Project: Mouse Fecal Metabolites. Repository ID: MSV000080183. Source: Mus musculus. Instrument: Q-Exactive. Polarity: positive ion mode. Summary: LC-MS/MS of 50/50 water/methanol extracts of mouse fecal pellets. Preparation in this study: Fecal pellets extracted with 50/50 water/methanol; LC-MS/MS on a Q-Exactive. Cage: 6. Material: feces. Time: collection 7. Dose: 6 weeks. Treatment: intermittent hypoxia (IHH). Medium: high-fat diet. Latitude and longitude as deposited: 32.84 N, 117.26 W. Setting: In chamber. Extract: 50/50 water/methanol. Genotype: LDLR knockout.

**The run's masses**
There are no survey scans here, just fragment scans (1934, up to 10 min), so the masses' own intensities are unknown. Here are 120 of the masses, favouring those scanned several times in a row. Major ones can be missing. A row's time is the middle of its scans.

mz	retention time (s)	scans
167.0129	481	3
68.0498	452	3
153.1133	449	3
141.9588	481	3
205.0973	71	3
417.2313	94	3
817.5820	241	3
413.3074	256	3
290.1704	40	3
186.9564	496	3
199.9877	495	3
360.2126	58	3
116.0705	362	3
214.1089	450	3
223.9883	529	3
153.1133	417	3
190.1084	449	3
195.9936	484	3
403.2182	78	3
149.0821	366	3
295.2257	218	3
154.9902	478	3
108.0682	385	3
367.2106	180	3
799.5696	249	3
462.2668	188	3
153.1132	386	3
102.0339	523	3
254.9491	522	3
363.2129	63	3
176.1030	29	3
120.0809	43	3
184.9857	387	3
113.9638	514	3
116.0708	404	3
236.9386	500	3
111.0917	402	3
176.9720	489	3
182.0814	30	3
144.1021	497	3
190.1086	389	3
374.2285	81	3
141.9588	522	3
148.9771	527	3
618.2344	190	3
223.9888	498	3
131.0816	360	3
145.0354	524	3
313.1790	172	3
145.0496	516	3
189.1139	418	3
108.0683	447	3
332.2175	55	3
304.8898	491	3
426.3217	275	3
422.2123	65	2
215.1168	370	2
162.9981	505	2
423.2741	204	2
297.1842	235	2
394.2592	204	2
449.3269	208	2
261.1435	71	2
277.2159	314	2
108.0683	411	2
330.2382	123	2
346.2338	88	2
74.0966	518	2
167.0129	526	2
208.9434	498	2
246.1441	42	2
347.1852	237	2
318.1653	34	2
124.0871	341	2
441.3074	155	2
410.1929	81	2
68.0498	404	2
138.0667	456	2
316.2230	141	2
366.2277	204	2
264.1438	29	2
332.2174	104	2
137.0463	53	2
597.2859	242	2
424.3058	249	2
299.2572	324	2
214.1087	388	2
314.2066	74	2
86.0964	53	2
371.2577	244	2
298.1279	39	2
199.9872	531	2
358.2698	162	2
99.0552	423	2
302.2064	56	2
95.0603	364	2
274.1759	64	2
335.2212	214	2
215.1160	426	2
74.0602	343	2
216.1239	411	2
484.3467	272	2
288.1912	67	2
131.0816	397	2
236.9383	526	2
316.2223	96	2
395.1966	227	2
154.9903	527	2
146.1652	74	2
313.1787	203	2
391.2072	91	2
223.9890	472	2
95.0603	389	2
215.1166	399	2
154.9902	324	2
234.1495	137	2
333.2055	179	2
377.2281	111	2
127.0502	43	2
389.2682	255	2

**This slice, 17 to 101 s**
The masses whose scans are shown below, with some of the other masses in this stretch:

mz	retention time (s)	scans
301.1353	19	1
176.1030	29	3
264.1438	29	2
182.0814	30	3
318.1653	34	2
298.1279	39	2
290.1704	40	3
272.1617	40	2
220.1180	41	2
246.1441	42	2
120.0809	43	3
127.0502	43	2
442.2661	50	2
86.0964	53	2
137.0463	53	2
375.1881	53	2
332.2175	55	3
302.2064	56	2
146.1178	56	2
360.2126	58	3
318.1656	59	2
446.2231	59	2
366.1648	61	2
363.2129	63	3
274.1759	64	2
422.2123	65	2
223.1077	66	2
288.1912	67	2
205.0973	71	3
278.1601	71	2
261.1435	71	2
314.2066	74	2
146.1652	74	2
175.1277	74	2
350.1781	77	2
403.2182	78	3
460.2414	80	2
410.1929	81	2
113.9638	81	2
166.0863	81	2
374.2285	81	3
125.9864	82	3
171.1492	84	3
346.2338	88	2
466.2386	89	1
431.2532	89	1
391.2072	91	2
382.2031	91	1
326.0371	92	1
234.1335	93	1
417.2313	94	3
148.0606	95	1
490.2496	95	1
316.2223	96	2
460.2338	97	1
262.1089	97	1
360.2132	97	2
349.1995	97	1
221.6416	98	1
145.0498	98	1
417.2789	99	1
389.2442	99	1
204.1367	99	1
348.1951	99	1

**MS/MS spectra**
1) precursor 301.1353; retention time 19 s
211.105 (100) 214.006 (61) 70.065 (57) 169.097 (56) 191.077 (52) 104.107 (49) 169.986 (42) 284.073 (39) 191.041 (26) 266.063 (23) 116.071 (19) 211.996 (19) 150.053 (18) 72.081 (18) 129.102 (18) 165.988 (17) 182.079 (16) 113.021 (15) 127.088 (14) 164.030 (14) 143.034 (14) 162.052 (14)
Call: Low-mass fragments fit 116.071 C5H10NO2+, 104.107 C5H14NO+, 72.081 C4H10N+, 70.065 C4H8N+.

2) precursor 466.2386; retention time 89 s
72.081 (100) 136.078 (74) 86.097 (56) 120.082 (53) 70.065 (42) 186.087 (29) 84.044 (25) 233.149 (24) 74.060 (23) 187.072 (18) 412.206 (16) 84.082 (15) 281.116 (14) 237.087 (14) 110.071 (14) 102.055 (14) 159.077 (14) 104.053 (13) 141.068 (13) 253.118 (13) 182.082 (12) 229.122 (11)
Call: Losses from the precursor: 3 H2O to 412.206. Low-mass fragments fit 102.055 C4H8NO2+, 86.097 C5H12N+, 84.082 C5H10N+, 84.044 C4H6NO+, 74.060 C3H8NO+, 72.081 C4H10N+, 70.065 C4H8N+.

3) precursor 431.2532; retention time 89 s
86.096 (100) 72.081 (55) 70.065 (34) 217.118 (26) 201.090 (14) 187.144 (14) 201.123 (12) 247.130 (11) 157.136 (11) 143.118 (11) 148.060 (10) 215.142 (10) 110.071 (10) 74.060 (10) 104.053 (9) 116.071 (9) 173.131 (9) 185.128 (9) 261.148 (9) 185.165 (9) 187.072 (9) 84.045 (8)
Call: [M+H]+ of C19H34N4O7; a weak lead is CCC(C)C(N)C(=O)NC(C)C(=O)NC(C(=O)NC(CCC(=O)O)C(=O)O)C(C)C or something close to it. (p = 0.51).
Fragment ions:
261.148 C16H21O3+
247.130 C10H19N2O5+
217.118 C9H17N2O4+
215.142 C15H19O+
201.123 C9H17N2O3+
201.090 C13H13O2+
187.144 C9H19N2O2+
187.072 C7H11N2O4+
185.165 C10H21N2O+
185.128 C9H17N2O2+
148.060 C5H10NO4+
143.118 C7H15N2O+
116.071 C5H10NO2+
110.071 C5H8N3+
86.096 C5H12N+
84.045 C4H6NO+
74.060 C3H8NO+
72.081 C4H10N+
70.065 C4H8N+

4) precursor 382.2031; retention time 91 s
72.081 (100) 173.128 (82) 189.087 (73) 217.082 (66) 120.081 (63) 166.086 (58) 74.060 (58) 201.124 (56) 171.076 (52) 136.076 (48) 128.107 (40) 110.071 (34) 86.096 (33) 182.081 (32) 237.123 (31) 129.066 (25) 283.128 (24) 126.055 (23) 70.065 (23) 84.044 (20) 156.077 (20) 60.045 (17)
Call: Low-mass fragments fit 120.081 C8H10N+, 86.096 C5H12N+, 84.044 C4H6NO+, 74.060 C3H8NO+, 72.081 C4H10N+, 70.065 C4H8N+, 60.045 C2H6NO+.

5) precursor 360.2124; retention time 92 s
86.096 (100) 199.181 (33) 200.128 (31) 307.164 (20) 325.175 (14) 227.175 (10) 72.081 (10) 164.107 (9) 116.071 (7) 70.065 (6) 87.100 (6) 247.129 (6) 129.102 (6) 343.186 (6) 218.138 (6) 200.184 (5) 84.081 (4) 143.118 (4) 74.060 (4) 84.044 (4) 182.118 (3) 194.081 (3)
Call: [M+H]+ of C16H29N3O6; a weak lead is Leu-Leu-Asp, CC(C)CC(N)C(=O)NC(CC(C)C)C(=O)NC(CC(=O)O)C(=O)O or something close to it. (p = 0.51).
Fragment ions:
343.186 C16H27N2O6+ (loss of NH3)
325.175 C16H25N2O5+ (loss of H2O + NH3)
307.164 C16H23N2O4+ (loss of 2 H2O + NH3)
247.129 C10H19N2O5+
227.175 C12H23N2O2+
218.138 C10H20NO4+
200.128 C10H18NO3+
199.181 C11H23N2O+
164.107 C10H14NO+
129.102 C6H13N2O+
116.071 C5H10NO2+
86.096 C5H12N+
84.081 C5H10N+
72.081 C4H10N+
70.065 C4H8N+
Candidates for C16H29N3O6 [M+H]+, with the chance of each:
Leu-Leu-Asp, CC(C)CC(N)C(=O)NC(CC(C)C)C(=O)NC(CC(=O)O)C(=O)O 0.30
Leu-Ile-Asp, CCC(C)C(NC(=O)C(N)CC(C)C)C(=O)NC(CC(=O)O)C(=O)O 0.07
Ile-Leu-Asp, CCC(C)C(N)C(=O)NC(CC(C)C)C(=O)NC(CC(=O)O)C(=O)O 0.05
Ile-Ile-Asp, CCC(C)C(N)C(=O)NC(C(=O)NC(CC(=O)O)C(=O)O)C(C)CC 0.05
something else 0.53

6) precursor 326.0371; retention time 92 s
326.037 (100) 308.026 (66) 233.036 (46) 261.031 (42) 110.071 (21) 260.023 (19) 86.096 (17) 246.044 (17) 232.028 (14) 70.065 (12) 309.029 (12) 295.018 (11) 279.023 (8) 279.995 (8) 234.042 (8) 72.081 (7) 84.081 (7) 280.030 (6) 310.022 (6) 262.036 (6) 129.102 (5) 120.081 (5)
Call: [M+H]+ of C11H11N5O3S2, probably Urothion, CSc1c(C(O)CO)sc2nc3nc(N)[nH]c(=O)c3nc12. (p = 0.77). Class: Pteridines and derivatives.
Fragment ions:
326.037 C11H12N5O3S2+ (precursor)
308.026 C11H10N5O2S2+ (loss of H2O)
280.030 C10H10N5OS2+ (loss of CH2O2)
279.995 C9H6N5O2S2+ (loss of C2H6O)
260.023 C10H6N5O2S+
246.044 C10H8N5OS+ (loss of CH4O2S)
232.028 C9H6N5OS+ (loss of C2H6O2S)
120.081 C8H10N+
110.071 C5H8N3+
70.065 C4H8N+
Candidates for C11H11N5O3S2 [M+H]+, with the chance of each:
Urothion, CSc1c(C(O)CO)sc2nc3nc(N)[nH]c(=O)c3nc12 0.77
something else 0.23

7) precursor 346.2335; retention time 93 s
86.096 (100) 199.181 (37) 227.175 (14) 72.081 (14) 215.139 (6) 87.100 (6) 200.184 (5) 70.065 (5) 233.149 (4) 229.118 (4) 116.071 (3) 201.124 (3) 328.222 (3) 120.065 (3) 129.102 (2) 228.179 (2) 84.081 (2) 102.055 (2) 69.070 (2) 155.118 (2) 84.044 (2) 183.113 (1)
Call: [M+H]+ of C16H31N3O5; a weak lead is Leu-Leu-Thr, CC(C)CC(N)C(=O)NC(CC(C)C)C(=O)NC(C(=O)O)C(C)O or something close to it. (p = 0.51). Class: Polypeptides.
Fragment ions:
233.149 C10H21N2O4+
227.175 C12H23N2O2+
215.139 C10H19N2O3+
199.181 C11H23N2O+
86.096 C5H12N+
72.081 C4H10N+
70.065 C4H8N+

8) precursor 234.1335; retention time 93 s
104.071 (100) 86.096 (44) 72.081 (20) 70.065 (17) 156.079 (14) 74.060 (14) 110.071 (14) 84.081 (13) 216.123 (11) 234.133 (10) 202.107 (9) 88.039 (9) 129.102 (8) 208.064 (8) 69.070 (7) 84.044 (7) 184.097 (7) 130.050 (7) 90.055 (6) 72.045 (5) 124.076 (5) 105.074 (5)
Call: [M+H]+ of C10H19NO5; best candidate, uncertain: Methyl pantothenate, COC(=O)CCNC(=O)C(O)C(C)(C)CO. (p = 0.55).
Fragment ions:
234.133 C10H20NO5+ (precursor)
216.123 C10H18NO4+ (loss of H2O)
202.107 C9H16NO4+ (loss of CH4O)
184.097 C9H14NO3+
130.050 C5H8NO3+
124.076 C7H10NO+
104.071 C4H10NO2+
90.055 C3H8NO2+
88.039 C3H6NO2+
86.096 C5H12N+
84.081 C5H10N+
84.044 C4H6NO+
74.060 C3H8NO+
72.081 C4H10N+
72.045 C3H6NO+
70.065 C4H8N+
69.070 C5H9+
Candidates for C10H19NO5 [M+H]+, with the chance of each:
Methyl pantothenate, COC(=O)CCNC(=O)C(O)C(C)(C)CO 0.55
CC(CC(=O)O)NC(=O)C(O)C(C)(C)CO 0.03
something else 0.42

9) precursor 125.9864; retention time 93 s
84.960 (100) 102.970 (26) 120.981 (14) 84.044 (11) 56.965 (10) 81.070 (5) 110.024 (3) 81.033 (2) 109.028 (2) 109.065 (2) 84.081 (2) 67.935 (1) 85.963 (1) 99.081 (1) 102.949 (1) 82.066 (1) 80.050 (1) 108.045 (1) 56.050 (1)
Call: Probably not a sample metabolite as such: calcium adduct ion, CaC3H4NO2+. (p = 0.65)

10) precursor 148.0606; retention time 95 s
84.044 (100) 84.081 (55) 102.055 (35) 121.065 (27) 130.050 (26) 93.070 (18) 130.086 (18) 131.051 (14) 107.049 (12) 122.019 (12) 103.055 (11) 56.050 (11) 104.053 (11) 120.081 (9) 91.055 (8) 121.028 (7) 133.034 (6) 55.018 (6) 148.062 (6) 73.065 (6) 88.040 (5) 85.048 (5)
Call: Best structure, with high confidence: glutamic acid, NC(CCC(=O)O)C(=O)O (C5H9NO4, [M+H]+).

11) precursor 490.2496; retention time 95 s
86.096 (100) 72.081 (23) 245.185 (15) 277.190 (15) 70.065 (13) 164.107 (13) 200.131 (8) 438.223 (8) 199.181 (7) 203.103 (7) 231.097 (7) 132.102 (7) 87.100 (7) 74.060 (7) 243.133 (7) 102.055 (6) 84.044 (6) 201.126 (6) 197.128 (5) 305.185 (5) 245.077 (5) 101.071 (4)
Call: Best ion formula, uncertain: C20H36N5O9+. (p = 0.61).
Fragment ions:
438.223 C16H32N5O9+ (loss of C4H4)
305.185 C17H25N2O3+
277.190 C16H25N2O2+
245.185 C12H25N2O3+
245.077 C9H13N2O6+
243.133 C11H19N2O4+
231.097 C9H15N2O5+
203.103 C8H15N2O4+
201.126 C14H17O+
199.181 C11H23N2O+
197.128 C10H17N2O2+
164.107 C10H14NO+
132.102 C6H14NO2+
102.055 C4H8NO2+
101.071 C4H9N2O+
86.096 C5H12N+
84.044 C4H6NO+
74.060 C3H8NO+
72.081 C4H10N+
70.065 C4H8N+

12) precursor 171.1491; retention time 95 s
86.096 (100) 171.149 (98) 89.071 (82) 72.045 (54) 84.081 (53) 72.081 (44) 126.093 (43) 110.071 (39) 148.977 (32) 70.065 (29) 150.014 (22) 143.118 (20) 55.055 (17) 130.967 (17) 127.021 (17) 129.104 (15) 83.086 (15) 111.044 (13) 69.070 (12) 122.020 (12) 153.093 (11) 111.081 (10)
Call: C9H19N2O+; most likely C9H18N2O as [M+H]+. No structure assigned. (p = 0.81).
Fragment ions:
171.149 C9H19N2O+ (precursor)
143.118 C7H15N2O+ (loss of C2H4)
111.081 C7H11O+ (loss of C2H8N2)
89.071 C3H9N2O+ (loss of C6H10)
86.096 C5H12N+ (loss of C4H7NO)
84.081 C5H10N+ (loss of C4H9NO)
83.086 C6H11+ (loss of C3H8N2O)
72.081 C4H10N+ (loss of C5H9NO)
72.045 C3H6NO+ (loss of C6H13N)
70.065 C4H8N+
69.070 C5H9+
55.055 C4H7+

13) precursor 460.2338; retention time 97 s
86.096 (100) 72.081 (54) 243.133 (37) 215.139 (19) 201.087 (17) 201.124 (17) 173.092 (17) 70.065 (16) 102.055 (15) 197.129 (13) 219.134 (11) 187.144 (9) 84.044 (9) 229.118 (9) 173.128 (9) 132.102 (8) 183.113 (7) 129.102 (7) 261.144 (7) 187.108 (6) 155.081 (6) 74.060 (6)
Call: Low-mass fragments fit 102.055 C4H8NO2+, 86.096 C5H12N+, 84.044 C4H6NO+, 74.060 C3H8NO+, 72.081 C4H10N+, 70.065 C4H8N+.

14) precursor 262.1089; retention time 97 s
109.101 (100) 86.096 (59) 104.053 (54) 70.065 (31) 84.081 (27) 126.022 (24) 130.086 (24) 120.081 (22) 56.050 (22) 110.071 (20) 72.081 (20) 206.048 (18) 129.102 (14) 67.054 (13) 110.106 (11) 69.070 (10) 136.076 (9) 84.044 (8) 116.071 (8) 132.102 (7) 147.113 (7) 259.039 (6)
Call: Best ion formula, uncertain: C11H20NO4S+. (p = 0.73).
Fragment ions:
206.048 C7H12NO4S+ (loss of C4H8)
136.076 C8H10NO+
132.102 C6H14NO2+
130.086 C6H12NO2+
126.022 C2H8NO3S+
120.081 C8H10N+
116.071 C5H10NO2+
109.101 C8H13+
104.053 C4H10NS+
86.096 C5H12N+
84.081 C5H10N+
84.044 C4H6NO+
72.081 C4H10N+
70.065 C4H8N+
69.070 C5H9+
67.054 C5H7+
56.050 C3H6N+

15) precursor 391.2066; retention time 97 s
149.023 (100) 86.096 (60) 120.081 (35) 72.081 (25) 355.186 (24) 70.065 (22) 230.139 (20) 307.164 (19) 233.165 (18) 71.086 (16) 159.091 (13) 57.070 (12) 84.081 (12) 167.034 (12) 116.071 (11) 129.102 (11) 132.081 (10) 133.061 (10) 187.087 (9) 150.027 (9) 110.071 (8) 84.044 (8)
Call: C17H31N2O8+; most likely C17H30N2O8 as [M+H]+. No structure assigned. This scan alone may not settle the call. (p = 0.88).
Fragment ions:
355.186 C17H27N2O6+ (loss of 2 H2O)
307.164 C16H23N2O4+
233.165 C14H21N2O+
230.139 C11H20NO4+
187.087 C11H11N2O+
167.034 C8H7O4+
159.091 C10H11N2+
149.023 C8H5O3+
133.061 C4H9N2O3+
132.081 C9H10N+
129.102 C6H13N2O+
120.081 C8H10N+
116.071 C5H10NO2+
86.096 C5H12N+
84.081 C5H10N+
84.044 C4H6NO+
72.081 C4H10N+
71.086 C5H11+
70.065 C4H8N+
57.070 C4H9+
Candidates for C17H30N2O8 [M+H]+, with the chance of each:
CC(C)CC(NCC(=O)C(O)C(O)C(O)CO)C(=O)N1CCCC1C(=O)O (in silico) 0.12
something else 0.88

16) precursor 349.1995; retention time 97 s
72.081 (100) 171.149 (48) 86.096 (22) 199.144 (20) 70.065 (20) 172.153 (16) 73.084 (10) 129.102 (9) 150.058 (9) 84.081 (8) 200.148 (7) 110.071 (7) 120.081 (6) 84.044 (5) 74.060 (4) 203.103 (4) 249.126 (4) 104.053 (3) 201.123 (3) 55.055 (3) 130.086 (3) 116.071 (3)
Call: Best ion formula, uncertain: C15H30N3O4S+. The selected precursor is its M+1 isotope peak. (p = 0.67)

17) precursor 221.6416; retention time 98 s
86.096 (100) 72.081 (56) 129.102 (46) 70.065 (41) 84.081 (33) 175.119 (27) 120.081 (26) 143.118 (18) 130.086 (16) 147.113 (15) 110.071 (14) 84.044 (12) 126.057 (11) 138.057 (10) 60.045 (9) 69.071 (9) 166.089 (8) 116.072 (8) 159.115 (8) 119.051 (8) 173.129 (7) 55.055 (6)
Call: Not annotated.

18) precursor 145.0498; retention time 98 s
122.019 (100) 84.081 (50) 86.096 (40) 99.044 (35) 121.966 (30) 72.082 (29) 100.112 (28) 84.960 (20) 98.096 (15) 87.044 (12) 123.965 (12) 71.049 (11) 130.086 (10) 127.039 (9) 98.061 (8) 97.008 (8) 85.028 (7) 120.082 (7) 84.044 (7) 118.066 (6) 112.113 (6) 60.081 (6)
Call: Losses from the precursor: CH2O2 to 99.044, C2H2O3 to 71.049. Low-mass fragments fit 87.044 C4H7O2+, 85.028 C4H5O2+, 84.044 C4H6NO+.

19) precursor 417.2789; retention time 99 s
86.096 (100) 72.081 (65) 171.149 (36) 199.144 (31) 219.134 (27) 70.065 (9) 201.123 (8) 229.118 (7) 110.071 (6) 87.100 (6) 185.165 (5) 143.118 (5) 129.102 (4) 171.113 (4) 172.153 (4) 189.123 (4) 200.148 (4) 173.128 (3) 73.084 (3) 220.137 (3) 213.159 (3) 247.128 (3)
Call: Low-mass fragments fit 86.096 C5H12N+, 72.081 C4H10N+, 70.065 C4H8N+. Tentative formulas, best first: C21H41N2O4S+ 0.10.

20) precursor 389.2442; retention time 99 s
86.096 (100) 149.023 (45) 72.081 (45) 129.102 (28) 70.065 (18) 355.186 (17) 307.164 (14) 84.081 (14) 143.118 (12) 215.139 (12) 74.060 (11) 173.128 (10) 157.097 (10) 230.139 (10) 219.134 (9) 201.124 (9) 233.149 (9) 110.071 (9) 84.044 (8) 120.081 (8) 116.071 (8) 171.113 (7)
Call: Low-mass fragments fit 120.081 C8H10N+, 116.071 C5H10NO2+, 86.096 C5H12N+, 84.081 C5H10N+, 84.044 C4H6NO+, 74.060 C3H8NO+, 72.081 C4H10N+, 70.065 C4H8N+. Tentative formulas, best first: C22H33N2O4+ 0.12.

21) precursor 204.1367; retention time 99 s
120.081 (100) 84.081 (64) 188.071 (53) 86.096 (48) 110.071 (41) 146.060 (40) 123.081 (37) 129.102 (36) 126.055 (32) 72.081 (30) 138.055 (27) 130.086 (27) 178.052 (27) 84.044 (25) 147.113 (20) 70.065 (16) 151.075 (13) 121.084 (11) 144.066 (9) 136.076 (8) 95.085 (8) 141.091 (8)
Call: Low-mass fragments fit 120.081 C8H10N+, 95.085 C7H11+, 86.096 C5H12N+, 84.081 C5H10N+, 84.044 C4H6NO+, 72.081 C4H10N+, 70.065 C4H8N+.

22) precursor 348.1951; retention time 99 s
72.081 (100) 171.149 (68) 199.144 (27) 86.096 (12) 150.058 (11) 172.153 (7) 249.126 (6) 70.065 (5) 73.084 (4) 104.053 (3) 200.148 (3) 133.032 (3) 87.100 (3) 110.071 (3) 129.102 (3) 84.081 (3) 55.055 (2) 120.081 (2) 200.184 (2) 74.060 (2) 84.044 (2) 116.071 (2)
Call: [M+H]+ of C15H29N3O4S; a weak lead is Val-Val-Met, CSCCC(NC(=O)C(NC(=O)C(N)C(C)C)C(C)C)C(=O)O or something close to it. (p = 0.55).
Fragment ions:
249.126 C10H21N2O3S+ (loss of C5H9NO)
199.144 C10H19N2O2+
171.149 C9H19N2O+
150.058 C5H12NO2S+
86.096 C5H12N+
72.081 C4H10N+
70.065 C4H8N+

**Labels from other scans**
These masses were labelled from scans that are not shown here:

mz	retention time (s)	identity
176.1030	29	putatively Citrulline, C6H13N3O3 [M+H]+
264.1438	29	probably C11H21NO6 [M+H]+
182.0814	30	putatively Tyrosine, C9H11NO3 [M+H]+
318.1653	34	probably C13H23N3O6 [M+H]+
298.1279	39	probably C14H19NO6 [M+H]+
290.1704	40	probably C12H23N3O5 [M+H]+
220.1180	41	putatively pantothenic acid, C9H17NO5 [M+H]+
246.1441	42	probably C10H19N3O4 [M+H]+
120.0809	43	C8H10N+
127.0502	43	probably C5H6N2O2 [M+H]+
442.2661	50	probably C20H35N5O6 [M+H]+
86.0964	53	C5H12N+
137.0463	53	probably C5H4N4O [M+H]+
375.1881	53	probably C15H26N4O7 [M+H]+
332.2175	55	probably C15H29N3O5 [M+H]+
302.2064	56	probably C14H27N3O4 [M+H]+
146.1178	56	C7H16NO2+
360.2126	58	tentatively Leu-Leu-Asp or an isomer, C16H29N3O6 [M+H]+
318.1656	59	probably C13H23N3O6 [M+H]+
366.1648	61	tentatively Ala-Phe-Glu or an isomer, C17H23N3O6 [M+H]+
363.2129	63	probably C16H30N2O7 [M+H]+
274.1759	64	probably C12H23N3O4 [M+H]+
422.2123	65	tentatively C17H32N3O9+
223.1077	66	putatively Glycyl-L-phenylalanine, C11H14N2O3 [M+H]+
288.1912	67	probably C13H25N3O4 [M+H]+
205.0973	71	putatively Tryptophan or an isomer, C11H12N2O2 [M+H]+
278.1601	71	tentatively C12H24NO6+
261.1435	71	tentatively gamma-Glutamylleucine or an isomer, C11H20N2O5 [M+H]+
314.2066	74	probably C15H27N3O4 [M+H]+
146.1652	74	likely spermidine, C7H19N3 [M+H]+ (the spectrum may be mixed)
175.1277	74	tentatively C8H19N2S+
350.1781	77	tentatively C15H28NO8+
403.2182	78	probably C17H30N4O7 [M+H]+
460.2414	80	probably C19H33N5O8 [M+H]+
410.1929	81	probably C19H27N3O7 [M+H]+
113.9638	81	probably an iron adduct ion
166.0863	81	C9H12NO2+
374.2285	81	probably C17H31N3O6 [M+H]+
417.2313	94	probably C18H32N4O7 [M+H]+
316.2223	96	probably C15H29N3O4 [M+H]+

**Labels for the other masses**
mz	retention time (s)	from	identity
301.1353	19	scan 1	not assigned
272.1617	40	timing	probably [M+H-H2O]+ of the molecule that gives 290.1704 (C12H23N3O5)
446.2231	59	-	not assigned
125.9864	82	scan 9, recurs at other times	probably a calcium adduct ion (perhaps background, or a peak's tail)
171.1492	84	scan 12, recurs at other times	probably C9H18N2O [M+H]+ (perhaps background, or a peak's tail)
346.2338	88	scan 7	tentatively Leu-Leu-Thr or an isomer, C16H31N3O5 [M+H]+
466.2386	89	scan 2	not assigned
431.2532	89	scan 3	tentatively CCC(C)C(N)C(=O)NC(C)C(=O)NC(C(=O)NC(CCC(=O)O)C(=O)O)C(C)C or an isomer, C19H34N4O7 [M+H]+
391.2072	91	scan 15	probably C17H30N2O8 [M+H]+
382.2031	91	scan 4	not assigned
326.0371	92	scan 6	likely Urothion, C11H11N5O3S2 [M+H]+
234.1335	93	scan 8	tentatively Methyl pantothenate, C10H19NO5 [M+H]+
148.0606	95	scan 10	likely glutamic acid, C5H9NO4 [M+H]+
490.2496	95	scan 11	tentatively C20H36N5O9+
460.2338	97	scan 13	not assigned
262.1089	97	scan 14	tentatively C11H20NO4S+
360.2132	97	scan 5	tentatively Leu-Leu-Asp or an isomer, C16H29N3O6 [M+H]+
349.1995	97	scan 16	perhaps an isotope peak of C15H30N3O4S+
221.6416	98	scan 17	not assigned
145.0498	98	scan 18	not assigned
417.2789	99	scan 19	not assigned
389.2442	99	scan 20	not assigned
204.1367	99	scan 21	not assigned
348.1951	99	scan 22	tentatively Val-Val-Met or an isomer, C15H29N3O4S [M+H]+

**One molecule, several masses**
- At 40 s, 2 masses probably come from one molecule, C12H23N3O5: 290.1704 [M+H]+ and 272.1617 [M+H-H2O]+.